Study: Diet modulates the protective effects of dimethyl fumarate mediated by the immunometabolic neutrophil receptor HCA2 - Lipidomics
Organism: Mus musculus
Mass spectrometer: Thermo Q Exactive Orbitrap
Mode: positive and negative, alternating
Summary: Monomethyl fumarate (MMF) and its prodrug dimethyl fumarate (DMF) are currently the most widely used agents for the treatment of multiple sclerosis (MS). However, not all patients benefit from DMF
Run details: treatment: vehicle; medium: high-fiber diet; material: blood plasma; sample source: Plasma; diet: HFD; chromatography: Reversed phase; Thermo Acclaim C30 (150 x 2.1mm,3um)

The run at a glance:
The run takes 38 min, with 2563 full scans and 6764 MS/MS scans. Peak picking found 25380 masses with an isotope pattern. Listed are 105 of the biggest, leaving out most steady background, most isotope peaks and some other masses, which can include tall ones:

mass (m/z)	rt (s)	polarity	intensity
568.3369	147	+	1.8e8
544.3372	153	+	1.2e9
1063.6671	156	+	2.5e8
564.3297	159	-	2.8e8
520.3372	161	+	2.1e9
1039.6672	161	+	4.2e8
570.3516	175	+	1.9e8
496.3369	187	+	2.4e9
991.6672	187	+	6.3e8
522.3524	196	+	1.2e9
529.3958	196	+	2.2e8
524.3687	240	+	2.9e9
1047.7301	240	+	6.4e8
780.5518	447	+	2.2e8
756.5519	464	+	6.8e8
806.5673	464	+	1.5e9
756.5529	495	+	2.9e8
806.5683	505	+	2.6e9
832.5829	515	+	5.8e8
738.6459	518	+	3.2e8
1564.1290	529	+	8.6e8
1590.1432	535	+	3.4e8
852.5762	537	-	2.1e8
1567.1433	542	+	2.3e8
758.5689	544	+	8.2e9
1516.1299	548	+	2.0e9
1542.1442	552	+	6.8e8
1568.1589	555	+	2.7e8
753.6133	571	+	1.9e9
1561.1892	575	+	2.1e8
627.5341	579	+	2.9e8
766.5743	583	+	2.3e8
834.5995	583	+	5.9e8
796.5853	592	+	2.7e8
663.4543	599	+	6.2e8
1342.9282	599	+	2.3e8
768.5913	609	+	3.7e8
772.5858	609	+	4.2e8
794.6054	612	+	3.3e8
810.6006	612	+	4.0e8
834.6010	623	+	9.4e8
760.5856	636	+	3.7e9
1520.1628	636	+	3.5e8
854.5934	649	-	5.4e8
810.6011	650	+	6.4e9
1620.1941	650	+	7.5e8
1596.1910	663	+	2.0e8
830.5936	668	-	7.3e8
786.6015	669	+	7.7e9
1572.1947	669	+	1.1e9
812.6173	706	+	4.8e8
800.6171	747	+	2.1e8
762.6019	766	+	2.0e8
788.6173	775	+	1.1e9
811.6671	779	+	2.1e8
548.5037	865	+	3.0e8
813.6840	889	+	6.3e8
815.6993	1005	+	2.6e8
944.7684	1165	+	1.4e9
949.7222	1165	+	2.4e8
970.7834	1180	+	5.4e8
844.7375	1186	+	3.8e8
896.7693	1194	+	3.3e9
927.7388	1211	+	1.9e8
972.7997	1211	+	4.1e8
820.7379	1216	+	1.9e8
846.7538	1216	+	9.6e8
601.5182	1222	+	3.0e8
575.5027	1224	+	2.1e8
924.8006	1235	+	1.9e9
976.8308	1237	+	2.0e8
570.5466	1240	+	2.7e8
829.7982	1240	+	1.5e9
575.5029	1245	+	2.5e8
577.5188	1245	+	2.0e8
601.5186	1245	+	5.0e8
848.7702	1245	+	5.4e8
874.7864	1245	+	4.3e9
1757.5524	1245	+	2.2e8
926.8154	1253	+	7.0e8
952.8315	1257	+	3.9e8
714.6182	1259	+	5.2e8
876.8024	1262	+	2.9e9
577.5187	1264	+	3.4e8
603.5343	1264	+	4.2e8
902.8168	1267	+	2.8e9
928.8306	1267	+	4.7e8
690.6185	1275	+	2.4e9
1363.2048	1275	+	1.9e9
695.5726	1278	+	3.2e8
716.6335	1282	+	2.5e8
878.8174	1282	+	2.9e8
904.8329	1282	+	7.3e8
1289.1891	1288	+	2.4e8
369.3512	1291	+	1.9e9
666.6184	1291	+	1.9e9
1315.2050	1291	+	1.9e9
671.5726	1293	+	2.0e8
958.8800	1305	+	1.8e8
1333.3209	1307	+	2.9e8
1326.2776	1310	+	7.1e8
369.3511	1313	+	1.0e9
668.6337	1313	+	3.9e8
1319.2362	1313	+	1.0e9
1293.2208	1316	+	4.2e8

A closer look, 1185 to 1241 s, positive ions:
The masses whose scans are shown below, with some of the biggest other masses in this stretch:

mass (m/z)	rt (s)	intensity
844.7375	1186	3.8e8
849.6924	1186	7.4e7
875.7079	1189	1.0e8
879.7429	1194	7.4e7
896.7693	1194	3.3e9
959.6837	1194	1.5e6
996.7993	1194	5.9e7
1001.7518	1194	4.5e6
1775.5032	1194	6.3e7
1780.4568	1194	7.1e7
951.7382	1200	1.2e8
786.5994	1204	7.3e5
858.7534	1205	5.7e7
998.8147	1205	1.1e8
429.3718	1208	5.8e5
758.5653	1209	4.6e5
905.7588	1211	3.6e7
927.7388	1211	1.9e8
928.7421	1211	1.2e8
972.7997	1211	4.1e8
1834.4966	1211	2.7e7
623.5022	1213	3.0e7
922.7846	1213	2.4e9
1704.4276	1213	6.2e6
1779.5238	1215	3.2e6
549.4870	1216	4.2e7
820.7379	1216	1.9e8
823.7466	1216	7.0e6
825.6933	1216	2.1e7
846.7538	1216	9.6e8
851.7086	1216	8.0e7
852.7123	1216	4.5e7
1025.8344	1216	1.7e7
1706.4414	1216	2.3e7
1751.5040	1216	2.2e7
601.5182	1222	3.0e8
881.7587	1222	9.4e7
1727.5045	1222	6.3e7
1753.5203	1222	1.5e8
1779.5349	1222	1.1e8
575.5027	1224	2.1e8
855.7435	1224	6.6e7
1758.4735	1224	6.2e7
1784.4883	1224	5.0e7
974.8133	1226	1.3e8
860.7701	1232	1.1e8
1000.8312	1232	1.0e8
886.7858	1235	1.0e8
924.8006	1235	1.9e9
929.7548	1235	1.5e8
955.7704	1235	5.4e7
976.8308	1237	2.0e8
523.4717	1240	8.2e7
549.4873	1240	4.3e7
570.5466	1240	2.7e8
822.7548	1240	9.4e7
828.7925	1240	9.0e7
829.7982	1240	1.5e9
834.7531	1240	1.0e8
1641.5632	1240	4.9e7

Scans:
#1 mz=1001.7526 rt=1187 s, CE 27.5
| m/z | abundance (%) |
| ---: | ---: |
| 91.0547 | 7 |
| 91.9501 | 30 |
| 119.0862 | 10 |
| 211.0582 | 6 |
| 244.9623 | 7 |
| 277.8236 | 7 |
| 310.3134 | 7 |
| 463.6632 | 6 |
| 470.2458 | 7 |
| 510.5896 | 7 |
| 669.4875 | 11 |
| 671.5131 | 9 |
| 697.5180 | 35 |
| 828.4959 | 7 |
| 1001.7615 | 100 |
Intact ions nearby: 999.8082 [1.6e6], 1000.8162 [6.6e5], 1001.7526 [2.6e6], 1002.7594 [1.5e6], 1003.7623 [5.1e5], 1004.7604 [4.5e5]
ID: Ion formula probably C65H102NaO6+.
Fragment ions: 91.0547: C7H7+; 119.0862: C9H11+; 211.0582: C8H12NaO5+; 671.5131: C47H68NaO+; 1001.7615: precursor

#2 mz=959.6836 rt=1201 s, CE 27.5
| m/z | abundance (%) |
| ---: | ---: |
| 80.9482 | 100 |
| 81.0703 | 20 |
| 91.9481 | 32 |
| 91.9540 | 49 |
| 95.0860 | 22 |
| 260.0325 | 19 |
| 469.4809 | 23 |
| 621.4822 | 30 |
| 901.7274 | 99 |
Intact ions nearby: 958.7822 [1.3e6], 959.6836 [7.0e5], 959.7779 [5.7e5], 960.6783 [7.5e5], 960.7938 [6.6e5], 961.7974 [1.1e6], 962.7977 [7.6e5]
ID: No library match. No confident formula. Fragments with one fitting formula: 95.0860 C7H11+, 81.0703 C6H9+.

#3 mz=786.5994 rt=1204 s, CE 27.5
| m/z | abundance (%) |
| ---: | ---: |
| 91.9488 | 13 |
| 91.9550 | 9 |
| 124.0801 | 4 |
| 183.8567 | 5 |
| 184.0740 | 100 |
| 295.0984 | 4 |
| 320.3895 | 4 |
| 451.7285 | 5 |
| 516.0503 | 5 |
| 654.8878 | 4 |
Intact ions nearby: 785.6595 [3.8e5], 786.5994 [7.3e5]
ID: phosphatidylcholine; PC 36:2; C44H84NO8P; [M+H]+. Only the total of carbons and double bonds is known.
Fragment ions: 184.0740: C5H15NO4P+

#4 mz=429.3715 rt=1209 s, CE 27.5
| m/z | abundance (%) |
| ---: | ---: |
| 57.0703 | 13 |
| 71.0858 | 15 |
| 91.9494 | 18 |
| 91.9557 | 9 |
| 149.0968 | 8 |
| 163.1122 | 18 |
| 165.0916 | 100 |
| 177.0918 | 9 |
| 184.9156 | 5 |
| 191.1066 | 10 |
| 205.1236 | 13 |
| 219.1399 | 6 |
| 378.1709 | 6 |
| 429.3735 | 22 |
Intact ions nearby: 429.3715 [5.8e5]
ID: The ion is C29H49O2+. Estimated probability 0.98. Class: Prenol lipids.
Chance of each structure for C29H48O2 [M+H]+: Cc1c(C)c2c(c(C)c1O)CCC(C)(C=CCC(C)CCCC(C)CCCC(C)C)O2: 26%; other: 74%
Fragment ions: 57.0703: C4H9+; 71.0858: C5H11+; 149.0968: C10H13O+; 163.1122: C11H15O+; 165.0916: C10H13O2+; 177.0918: C11H13O2+; 191.1066: C12H15O2+; 205.1236: C13H17O2+; 219.1399: C14H19O2+; 429.3735: precursor

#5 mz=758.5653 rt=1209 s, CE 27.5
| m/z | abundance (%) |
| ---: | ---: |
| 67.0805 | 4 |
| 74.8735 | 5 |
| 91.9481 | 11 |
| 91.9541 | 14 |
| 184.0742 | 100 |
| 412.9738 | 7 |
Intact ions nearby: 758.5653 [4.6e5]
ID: [M+H]+ of PC 34:2, C42H80NO8P (rule-based lipid annotation). Only the total of carbons and double bonds is known.
Fragment ions: 184.0742: C5H15NO4P+

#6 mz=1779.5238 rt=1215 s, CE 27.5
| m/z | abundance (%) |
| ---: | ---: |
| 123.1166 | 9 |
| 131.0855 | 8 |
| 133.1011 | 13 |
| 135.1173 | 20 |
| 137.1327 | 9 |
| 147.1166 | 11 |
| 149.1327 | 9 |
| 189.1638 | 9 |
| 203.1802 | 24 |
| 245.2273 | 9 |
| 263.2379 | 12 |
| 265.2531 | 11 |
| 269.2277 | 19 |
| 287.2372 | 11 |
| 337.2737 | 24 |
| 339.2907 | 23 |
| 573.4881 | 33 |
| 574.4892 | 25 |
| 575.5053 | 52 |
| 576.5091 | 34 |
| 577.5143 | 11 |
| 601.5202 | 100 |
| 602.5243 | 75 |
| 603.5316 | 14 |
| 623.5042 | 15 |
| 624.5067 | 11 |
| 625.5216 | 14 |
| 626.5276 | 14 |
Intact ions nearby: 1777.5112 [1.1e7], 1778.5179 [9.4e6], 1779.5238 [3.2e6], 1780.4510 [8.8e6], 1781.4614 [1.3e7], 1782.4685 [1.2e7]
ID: The ion is C114H204NO12+. Another ion of the same compound would help confirm this. Much of the strong signal is not assigned to this ion.

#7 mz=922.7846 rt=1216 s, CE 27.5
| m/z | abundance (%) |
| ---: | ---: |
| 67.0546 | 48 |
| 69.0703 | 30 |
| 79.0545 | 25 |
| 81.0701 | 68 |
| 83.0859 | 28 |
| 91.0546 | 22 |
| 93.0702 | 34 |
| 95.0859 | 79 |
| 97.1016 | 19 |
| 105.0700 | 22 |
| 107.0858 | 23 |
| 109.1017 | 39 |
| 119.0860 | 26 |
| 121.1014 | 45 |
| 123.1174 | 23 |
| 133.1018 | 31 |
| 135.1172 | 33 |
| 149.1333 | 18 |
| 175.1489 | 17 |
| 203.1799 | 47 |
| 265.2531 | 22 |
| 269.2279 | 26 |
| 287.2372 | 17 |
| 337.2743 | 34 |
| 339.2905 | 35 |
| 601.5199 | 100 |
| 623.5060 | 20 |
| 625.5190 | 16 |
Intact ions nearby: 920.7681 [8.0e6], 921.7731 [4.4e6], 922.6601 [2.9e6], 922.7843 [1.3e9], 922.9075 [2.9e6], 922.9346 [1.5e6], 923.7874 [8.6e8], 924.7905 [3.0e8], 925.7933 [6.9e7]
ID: triacylglycerol; TG 56:7; C59H100O6; [M+NH4]+.
Fragment ions: 67.0546: C5H7+; 69.0703: C5H9+; 79.0545: C6H7+; 81.0701: C6H9+; 83.0859: C6H11+; 91.0546: C7H7+; 93.0702: C7H9+; 95.0859: C7H11+; 97.1016: C7H13+; 105.0700: C8H9+; 107.0858: C8H11+; 109.1017: C8H13+; 119.0860: C9H11+; 121.1014: C9H13+; 123.1174: C9H15+; 133.1018: C10H13+; 135.1172: C10H15+; 149.1333: C11H17+; 175.1489: C13H19+; 203.1799: C15H23+; 265.2531: C18H33O+; 269.2279: C20H29+; 287.2372: C20H31O+; 337.2743: C21H37O3+; 339.2905: C21H39O3+; 601.5199: C39H69O4+; 623.5060: C41H67O4+; 625.5190: C41H69O4+

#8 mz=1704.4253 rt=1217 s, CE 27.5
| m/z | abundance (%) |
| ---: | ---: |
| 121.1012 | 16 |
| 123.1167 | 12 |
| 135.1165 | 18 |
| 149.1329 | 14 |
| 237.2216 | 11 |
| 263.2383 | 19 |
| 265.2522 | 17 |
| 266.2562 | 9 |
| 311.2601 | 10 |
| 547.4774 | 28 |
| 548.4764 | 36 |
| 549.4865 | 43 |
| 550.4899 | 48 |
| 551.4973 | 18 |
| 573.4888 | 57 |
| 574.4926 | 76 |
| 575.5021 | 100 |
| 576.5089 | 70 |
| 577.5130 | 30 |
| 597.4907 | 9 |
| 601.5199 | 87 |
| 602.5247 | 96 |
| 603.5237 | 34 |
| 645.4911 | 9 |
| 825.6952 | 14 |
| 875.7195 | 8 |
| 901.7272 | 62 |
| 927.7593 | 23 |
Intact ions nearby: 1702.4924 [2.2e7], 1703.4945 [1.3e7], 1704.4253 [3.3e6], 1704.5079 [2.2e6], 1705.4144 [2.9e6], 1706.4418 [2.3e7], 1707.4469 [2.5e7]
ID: Ion formula probably C108H192NaO12+. Another ion of the same compound would help confirm this. Much of the strong signal is not assigned to this ion.

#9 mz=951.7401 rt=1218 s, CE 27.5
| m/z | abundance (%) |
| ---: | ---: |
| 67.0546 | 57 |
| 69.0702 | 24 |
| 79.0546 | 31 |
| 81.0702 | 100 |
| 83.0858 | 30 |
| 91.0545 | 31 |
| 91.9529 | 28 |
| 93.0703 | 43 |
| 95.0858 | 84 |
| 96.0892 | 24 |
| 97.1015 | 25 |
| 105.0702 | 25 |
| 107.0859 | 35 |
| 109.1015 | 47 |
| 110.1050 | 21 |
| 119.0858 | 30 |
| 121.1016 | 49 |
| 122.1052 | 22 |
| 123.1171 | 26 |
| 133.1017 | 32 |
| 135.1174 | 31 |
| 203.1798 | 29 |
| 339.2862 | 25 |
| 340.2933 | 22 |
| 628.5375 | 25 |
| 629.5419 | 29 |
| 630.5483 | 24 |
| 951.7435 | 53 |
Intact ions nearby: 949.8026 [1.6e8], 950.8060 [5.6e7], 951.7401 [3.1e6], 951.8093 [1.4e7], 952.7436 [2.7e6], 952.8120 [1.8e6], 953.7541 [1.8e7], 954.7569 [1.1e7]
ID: Ion formula probably C61H100NaO6+. The spectrum may be mixed.
Fragment ions: 67.0546: C5H7+; 69.0702: C5H9+; 79.0546: C6H7+; 81.0702: C6H9+; 83.0858: C6H11+; 91.0545: C7H7+; 93.0703: C7H9+; 95.0858: C7H11+; 97.1015: C7H13+; 105.0702: C8H9+; 107.0859: C8H11+; 109.1015: C8H13+; 119.0858: C9H11+; 121.1016: C9H13+; 123.1171: C9H15+; 133.1017: C10H13+; 135.1174: C10H15+; 203.1798: C15H23+; 339.2862: C19H40NaO3+; 951.7435: precursor

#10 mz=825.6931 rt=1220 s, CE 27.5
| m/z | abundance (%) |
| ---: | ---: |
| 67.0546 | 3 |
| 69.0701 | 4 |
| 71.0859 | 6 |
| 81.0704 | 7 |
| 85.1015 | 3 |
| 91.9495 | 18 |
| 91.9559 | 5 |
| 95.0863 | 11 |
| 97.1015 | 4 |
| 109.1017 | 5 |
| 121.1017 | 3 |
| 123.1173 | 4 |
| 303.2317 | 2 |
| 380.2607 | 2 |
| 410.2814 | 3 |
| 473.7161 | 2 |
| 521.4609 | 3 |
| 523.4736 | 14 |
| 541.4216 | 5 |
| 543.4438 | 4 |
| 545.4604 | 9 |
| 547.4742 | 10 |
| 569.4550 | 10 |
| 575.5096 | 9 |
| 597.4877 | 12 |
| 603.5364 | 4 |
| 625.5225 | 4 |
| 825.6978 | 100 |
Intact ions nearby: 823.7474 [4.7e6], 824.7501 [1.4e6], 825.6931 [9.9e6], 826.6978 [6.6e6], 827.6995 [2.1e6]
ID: The ion is C51H94NaO6+. Estimated probability 0.93. Class: Glycerolipids.
Fragment ions: 67.0546: C5H7+; 69.0701: C5H9+; 71.0859: C5H11+; 81.0704: C6H9+; 85.1015: C6H13+; 95.0863: C7H11+; 97.1015: C7H13+; 109.1017: C8H13+; 121.1017: C9H13+; 123.1173: C9H15+; 521.4609: C33H61O4+; 541.4216: C33H58NaO4+; 545.4604: C35H61O4+; 569.4550: C35H62NaO4+; 575.5096: C37H67O4+; 597.4877: C37H66NaO4+; 625.5225: C39H70NaO4+; 825.6978: precursor

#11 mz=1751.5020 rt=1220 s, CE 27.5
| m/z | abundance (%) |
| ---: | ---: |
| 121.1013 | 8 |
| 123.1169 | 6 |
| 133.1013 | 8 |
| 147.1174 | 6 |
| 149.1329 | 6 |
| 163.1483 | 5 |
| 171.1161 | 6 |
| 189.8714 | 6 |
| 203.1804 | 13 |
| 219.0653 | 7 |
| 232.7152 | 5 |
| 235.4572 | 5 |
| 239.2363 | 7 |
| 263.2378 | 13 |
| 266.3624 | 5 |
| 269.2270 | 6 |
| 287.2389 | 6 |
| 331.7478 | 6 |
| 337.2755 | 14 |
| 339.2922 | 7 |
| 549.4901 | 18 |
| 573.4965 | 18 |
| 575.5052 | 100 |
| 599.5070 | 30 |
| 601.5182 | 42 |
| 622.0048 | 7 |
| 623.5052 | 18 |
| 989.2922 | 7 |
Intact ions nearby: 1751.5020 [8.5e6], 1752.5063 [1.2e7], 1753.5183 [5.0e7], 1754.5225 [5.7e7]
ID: The ion is C112H200NO12+. Another ion of the same compound would help confirm this. Much of the strong signal is not assigned to this ion.

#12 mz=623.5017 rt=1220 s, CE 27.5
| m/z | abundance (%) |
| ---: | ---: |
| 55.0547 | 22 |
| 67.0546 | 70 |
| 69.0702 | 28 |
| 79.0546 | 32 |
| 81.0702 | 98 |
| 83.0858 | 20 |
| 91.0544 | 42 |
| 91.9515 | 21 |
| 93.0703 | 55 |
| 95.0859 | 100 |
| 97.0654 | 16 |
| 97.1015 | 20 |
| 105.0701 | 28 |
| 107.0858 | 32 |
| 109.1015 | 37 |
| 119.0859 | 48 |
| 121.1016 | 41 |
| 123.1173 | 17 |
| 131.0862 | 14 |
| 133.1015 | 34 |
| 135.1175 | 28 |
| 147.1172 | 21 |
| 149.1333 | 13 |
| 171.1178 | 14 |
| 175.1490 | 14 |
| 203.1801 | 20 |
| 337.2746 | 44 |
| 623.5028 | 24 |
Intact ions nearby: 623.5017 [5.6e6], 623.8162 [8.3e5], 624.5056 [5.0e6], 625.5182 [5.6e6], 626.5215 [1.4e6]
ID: Ion formula probably C41H67O4+.
Fragment ions: 55.0547: C4H7+; 67.0546: C5H7+; 69.0702: C5H9+; 79.0546: C6H7+; 81.0702: C6H9+; 83.0858: C6H11+; 91.0544: C7H7+; 93.0703: C7H9+; 95.0859: C7H11+; 97.0654: C6H9O+; 97.1015: C7H13+; 105.0701: C8H9+; 107.0858: C8H11+; 109.1015: C8H13+; 119.0859: C9H11+; 121.1016: C9H13+; 123.1173: C9H15+; 131.0862: C10H11+; 133.1015: C10H13+; 135.1175: C10H15+; 147.1172: C11H15+; 149.1333: C11H17+; 171.1178: C13H15+; 175.1490: C13H19+; 203.1801: C15H23+; 337.2746: C21H37O3+; 623.5028: precursor

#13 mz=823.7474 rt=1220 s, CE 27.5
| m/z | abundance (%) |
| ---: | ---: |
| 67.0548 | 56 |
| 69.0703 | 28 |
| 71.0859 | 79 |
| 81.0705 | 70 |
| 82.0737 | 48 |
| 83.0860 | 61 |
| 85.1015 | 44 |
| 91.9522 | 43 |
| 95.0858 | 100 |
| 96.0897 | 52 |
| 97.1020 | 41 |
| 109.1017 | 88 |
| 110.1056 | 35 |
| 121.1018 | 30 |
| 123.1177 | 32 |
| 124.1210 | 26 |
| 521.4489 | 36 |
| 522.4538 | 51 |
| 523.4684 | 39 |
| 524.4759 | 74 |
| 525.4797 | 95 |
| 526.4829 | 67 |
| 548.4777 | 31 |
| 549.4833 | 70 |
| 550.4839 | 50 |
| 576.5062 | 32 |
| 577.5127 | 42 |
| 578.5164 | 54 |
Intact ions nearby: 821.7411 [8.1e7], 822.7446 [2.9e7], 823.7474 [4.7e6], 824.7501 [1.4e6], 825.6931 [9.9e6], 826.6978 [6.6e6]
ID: Ion formula probably C50H99N2O6+. Another ion of the same compound would help confirm this. Estimated probability 0.60.
Fragment ions: 67.0548: C5H7+; 69.0703: C5H9+; 71.0859: C5H11+; 81.0705: C6H9+; 83.0860: C6H11+; 85.1015: C6H13+; 95.0858: C7H11+; 97.1020: C7H13+; 109.1017: C8H13+; 121.1018: C9H13+; 123.1177: C9H15+; 522.4538: C32H60NO4+; 526.4829: C32H64NO4+; 549.4833: C30H65N2O6+; 550.4839: C34H64NO4+; 577.5127: C32H69N2O6+; 578.5164: C36H68NO4+

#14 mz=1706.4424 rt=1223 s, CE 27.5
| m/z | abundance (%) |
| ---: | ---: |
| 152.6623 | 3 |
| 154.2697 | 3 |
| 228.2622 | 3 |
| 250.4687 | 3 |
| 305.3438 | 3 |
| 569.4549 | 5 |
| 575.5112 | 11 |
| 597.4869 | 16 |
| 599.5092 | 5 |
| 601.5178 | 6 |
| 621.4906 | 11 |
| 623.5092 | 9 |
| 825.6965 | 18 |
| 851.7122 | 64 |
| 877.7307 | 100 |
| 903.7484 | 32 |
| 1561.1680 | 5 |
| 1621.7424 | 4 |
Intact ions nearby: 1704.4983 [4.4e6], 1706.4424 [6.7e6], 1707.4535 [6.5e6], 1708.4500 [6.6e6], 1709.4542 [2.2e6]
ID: Ion formula probably C110H193O12+. Another ion of the same compound would help confirm this. Much of the strong signal is not assigned to this ion.

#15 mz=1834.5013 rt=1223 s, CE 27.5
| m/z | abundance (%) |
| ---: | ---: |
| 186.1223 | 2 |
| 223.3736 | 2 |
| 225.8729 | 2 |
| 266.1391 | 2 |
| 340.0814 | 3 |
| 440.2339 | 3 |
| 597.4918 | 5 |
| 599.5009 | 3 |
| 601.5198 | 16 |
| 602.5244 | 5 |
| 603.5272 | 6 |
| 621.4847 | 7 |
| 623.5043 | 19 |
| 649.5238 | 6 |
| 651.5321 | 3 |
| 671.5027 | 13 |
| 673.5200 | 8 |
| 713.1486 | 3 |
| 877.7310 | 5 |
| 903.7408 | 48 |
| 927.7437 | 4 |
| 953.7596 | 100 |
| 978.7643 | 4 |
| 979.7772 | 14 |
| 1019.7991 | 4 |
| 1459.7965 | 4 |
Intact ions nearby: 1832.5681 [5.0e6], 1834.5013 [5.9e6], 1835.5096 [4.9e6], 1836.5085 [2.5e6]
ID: Ion formula probably C120H201O12+. Another ion of the same compound would help confirm this. Much of the strong signal is not assigned to this ion.

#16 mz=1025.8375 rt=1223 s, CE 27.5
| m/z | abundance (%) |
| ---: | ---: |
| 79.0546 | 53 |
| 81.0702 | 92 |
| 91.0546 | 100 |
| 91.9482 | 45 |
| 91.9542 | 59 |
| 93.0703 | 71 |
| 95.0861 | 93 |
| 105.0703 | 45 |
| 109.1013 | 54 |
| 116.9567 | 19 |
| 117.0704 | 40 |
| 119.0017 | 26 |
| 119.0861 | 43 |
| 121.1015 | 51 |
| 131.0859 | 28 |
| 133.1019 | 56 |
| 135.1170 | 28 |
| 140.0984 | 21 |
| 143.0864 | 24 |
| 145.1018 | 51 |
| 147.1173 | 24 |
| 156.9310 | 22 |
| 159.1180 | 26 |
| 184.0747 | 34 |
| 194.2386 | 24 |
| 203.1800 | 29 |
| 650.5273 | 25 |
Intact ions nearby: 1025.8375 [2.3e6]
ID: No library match. No confident formula. Fragments with one fitting formula: 159.1180 C12H15+, 147.1173 C11H15+, 145.1018 C11H13+, 143.0864 C11H11+, 135.1170 C10H15+, 133.1019 C10H13+, 131.0859 C10H11+, 121.1015 C9H13+, 119.0861 C9H11+, 117.0704 C9H9+, 109.1013 C8H13+, 105.0703 C8H9+, 95.0861 C7H11+, 93.0703 C7H9+, 91.0546 C7H7+, 81.0702 C6H9+, 79.0546 C6H7+.

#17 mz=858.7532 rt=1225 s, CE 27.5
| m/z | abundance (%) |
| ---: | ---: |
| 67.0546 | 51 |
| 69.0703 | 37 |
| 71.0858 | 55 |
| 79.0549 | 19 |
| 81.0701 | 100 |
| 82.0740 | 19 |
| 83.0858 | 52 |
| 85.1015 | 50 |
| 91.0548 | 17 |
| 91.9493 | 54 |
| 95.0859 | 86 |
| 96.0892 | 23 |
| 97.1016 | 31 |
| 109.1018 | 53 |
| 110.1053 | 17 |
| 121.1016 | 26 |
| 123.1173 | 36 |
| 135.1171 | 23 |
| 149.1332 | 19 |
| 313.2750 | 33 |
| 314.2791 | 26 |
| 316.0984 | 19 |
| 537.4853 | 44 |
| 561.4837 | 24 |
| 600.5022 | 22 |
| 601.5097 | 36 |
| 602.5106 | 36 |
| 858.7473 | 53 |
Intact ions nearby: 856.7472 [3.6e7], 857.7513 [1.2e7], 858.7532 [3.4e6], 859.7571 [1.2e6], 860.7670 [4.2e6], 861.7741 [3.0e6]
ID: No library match. No confident formula. Fragments with one fitting formula: 149.1332 C11H17+, 135.1171 C10H15+, 123.1173 C9H15+, 121.1016 C9H13+, 109.1018 C8H13+, 97.1016 C7H13+, 95.0859 C7H11+, 91.0548 C7H7+, 85.1015 C6H13+, 83.0858 C6H11+, 81.0701 C6H9+, 79.0549 C6H7+, 71.0858 C5H11+, 69.0703 C5H9+, 67.0546 C5H7+.

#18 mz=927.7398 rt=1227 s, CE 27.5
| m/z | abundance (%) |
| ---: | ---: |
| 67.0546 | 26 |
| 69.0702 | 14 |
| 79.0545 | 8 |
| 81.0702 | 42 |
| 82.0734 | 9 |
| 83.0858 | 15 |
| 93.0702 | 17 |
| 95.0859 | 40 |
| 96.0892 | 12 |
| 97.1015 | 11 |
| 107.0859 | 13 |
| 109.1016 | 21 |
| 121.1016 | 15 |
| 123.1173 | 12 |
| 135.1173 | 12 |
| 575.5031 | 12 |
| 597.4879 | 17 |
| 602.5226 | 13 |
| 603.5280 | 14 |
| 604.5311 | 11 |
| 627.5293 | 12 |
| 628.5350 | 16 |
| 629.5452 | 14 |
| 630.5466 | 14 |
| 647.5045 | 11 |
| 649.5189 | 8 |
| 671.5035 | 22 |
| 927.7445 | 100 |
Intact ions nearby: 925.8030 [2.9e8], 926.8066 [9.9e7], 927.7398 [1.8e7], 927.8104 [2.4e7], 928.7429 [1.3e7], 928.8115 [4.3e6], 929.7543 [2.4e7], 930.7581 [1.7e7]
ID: Appears at about the same time as scan 7, and the two masses fit one molecule, C59H100O6, as [M+NH4]+ there and [M+Na]+ here. So this ion is probably C59H100NaO6+.
Fragment ions: 67.0546: C5H7+; 69.0702: C5H9+; 79.0545: C6H7+; 81.0702: C6H9+; 83.0858: C6H11+; 93.0702: C7H9+; 95.0859: C7H11+; 97.1015: C7H13+; 107.0859: C8H11+; 109.1016: C8H13+; 121.1016: C9H13+; 123.1173: C9H15+; 135.1173: C10H15+; 629.5452: C39H74NaO4+; 671.5035: C43H68NaO4+; 927.7445: precursor

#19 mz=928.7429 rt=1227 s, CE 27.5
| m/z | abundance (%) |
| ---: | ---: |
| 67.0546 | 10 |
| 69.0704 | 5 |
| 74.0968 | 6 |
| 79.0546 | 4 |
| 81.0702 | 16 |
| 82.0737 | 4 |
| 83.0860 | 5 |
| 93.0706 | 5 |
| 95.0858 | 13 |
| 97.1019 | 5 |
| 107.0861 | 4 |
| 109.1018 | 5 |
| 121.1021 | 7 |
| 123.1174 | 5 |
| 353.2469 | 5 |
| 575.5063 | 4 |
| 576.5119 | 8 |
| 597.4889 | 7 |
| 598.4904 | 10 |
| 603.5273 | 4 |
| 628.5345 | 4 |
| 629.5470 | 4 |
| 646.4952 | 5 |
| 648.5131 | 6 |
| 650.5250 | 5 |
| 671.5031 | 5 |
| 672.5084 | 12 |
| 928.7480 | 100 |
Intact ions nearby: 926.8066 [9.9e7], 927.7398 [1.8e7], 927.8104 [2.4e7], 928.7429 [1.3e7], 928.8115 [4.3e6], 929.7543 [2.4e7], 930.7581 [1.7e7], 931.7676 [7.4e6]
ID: Ion formula probably C59H100NaO6+.

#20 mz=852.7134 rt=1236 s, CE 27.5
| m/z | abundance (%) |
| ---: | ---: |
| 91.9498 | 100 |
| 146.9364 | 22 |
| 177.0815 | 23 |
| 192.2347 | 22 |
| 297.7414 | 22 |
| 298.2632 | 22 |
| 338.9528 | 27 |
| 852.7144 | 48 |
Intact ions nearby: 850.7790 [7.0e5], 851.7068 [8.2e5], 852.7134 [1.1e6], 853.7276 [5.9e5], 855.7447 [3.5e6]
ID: Ion formula probably C53H96NaO6+. The selected precursor is its M+1 isotope peak.

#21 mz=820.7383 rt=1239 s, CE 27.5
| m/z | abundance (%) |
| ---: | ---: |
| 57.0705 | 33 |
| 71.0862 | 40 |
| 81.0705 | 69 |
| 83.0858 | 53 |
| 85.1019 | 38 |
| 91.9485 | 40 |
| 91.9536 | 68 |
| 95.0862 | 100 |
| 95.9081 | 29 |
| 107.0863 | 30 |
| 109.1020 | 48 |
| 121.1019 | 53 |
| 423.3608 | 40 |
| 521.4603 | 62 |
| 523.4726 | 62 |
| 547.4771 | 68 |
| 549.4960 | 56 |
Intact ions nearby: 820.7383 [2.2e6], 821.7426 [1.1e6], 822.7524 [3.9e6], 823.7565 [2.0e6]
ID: C51H98NO6+; most likely C51H94O6 as [M+NH4]+. No structure assigned. Estimated probability 1.00. Class: Glycerolipids.
Fragment ions: 57.0705: C4H9+; 71.0862: C5H11+; 81.0705: C6H9+; 83.0858: C6H11+; 85.1019: C6H13+; 95.0862: C7H11+; 107.0863: C8H11+; 109.1020: C8H13+; 121.1019: C9H13+; 423.3608: C30H47O+; 521.4603: C33H61O4+; 523.4726: C33H63O4+; 547.4771: C35H63O4+

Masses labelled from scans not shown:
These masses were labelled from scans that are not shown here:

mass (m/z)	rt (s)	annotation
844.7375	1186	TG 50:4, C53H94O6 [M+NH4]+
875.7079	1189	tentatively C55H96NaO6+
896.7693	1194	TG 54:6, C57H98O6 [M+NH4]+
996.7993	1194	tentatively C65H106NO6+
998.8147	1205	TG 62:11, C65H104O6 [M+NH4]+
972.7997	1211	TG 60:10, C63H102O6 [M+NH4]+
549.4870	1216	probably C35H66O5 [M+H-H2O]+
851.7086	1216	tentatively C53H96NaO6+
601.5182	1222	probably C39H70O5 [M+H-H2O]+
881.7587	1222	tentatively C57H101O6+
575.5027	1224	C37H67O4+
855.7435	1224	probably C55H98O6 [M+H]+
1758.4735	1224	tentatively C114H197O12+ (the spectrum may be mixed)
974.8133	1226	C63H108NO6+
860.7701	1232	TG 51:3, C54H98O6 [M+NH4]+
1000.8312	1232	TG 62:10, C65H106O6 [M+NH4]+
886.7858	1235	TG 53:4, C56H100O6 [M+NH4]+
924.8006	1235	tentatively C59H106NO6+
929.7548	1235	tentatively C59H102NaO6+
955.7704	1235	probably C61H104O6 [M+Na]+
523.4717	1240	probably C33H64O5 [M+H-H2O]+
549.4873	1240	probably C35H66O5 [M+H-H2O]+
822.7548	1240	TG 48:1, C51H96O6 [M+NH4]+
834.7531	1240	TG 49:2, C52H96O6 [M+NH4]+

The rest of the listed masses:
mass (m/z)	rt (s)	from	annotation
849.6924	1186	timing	probably [M+Na]+ of the molecule that gives 844.7375 (TG 50:4)
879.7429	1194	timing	probably [M+H]+ of the molecule that gives 896.7693 (TG 54:6)
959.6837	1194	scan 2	not assigned
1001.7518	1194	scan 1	tentatively C65H102NaO6+
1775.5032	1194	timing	probably [2M+NH4]+ of the molecule that gives 896.7693 (TG 54:6)
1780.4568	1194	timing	probably [2M+Na]+ of the molecule that gives 896.7693 (TG 54:6)
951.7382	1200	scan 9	tentatively C61H100NaO6+ (the spectrum may be mixed)
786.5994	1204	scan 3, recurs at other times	PC 36:2, C44H84NO8P [M+H]+ (perhaps background, or a peak's tail)
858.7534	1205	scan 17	not assigned
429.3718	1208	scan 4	C29H49O2+
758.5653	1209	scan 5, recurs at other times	PC 34:2, C42H80NO8P [M+H]+ (perhaps background, or a peak's tail)
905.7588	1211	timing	probably [M+H]+ of the molecule that gives 922.7846 (TG 56:7)
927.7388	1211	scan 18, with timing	probably [M+Na]+ of the molecule that gives 922.7846 (TG 56:7)
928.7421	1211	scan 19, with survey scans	probably an isotope peak of 927.7388
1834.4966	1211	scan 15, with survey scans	probably an isotope peak of 1832.4875, and not the ion that its scan alone suggests
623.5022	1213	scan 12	tentatively C41H67O4+
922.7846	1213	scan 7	TG 56:7, C59H100O6 [M+NH4]+
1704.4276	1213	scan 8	tentatively C108H192NaO12+ (the spectrum may be mixed)
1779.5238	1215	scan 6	probably C114H204NO12+ (the spectrum may be mixed)
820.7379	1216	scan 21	probably C51H94O6 [M+NH4]+
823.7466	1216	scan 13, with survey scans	probably an isotope peak of 820.7379, and not the ion that its scan alone suggests
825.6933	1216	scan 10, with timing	probably [M+Na]+ of the molecule that gives 820.7379 (C51H94O6)
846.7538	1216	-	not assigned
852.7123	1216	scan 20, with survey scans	probably an isotope peak of 851.7086
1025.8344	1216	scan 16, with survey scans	probably an isotope peak of 1024.8306
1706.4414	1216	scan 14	tentatively C110H193O12+ (the spectrum may be mixed)
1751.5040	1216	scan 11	probably C112H200NO12+ (the spectrum may be mixed)
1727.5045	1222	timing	probably [2M+NH4]+ of the molecule that gives 855.7435 (C55H98O6)
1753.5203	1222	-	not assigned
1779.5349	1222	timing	probably [2M+NH4]+ of the molecule that gives 881.7587 (tentatively C57H100O6)
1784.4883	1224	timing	probably [2M+Na]+ of the molecule that gives 881.7587 (tentatively C57H100O6)
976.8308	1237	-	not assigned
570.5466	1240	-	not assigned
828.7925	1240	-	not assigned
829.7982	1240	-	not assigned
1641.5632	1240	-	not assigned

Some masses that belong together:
- At 1186 s, 2 masses probably come from one molecule, TG 50:4 (C53H94O6): 844.7375 [M+NH4]+ and 849.6924 [M+Na]+.
- At 1194 s, 4 masses probably come from one molecule, TG 54:6 (C57H98O6): 896.7693 [M+NH4]+, 879.7429 [M+H]+, 1780.4568 [2M+Na]+ and 1775.5032 [2M+NH4]+.
- At 1213 s, 3 masses probably come from one molecule, TG 56:7 (C59H100O6): 922.7846 [M+NH4]+, 905.7588 [M+H]+ and 927.7388 [M+Na]+.
- At 1216 s, 2 masses probably come from one molecule, C51H94O6: 820.7379 [M+NH4]+ and 825.6933 [M+Na]+.
- At 1222 s, 3 masses probably come from one molecule, C57H100O6: 881.7587 [M+H]+, 1784.4883 [2M+Na]+ and 1779.5349 [2M+NH4]+.
- At 1224 s, 2 masses probably come from one molecule, C55H98O6: 855.7435 [M+H]+ and 1727.5045 [2M+NH4]+.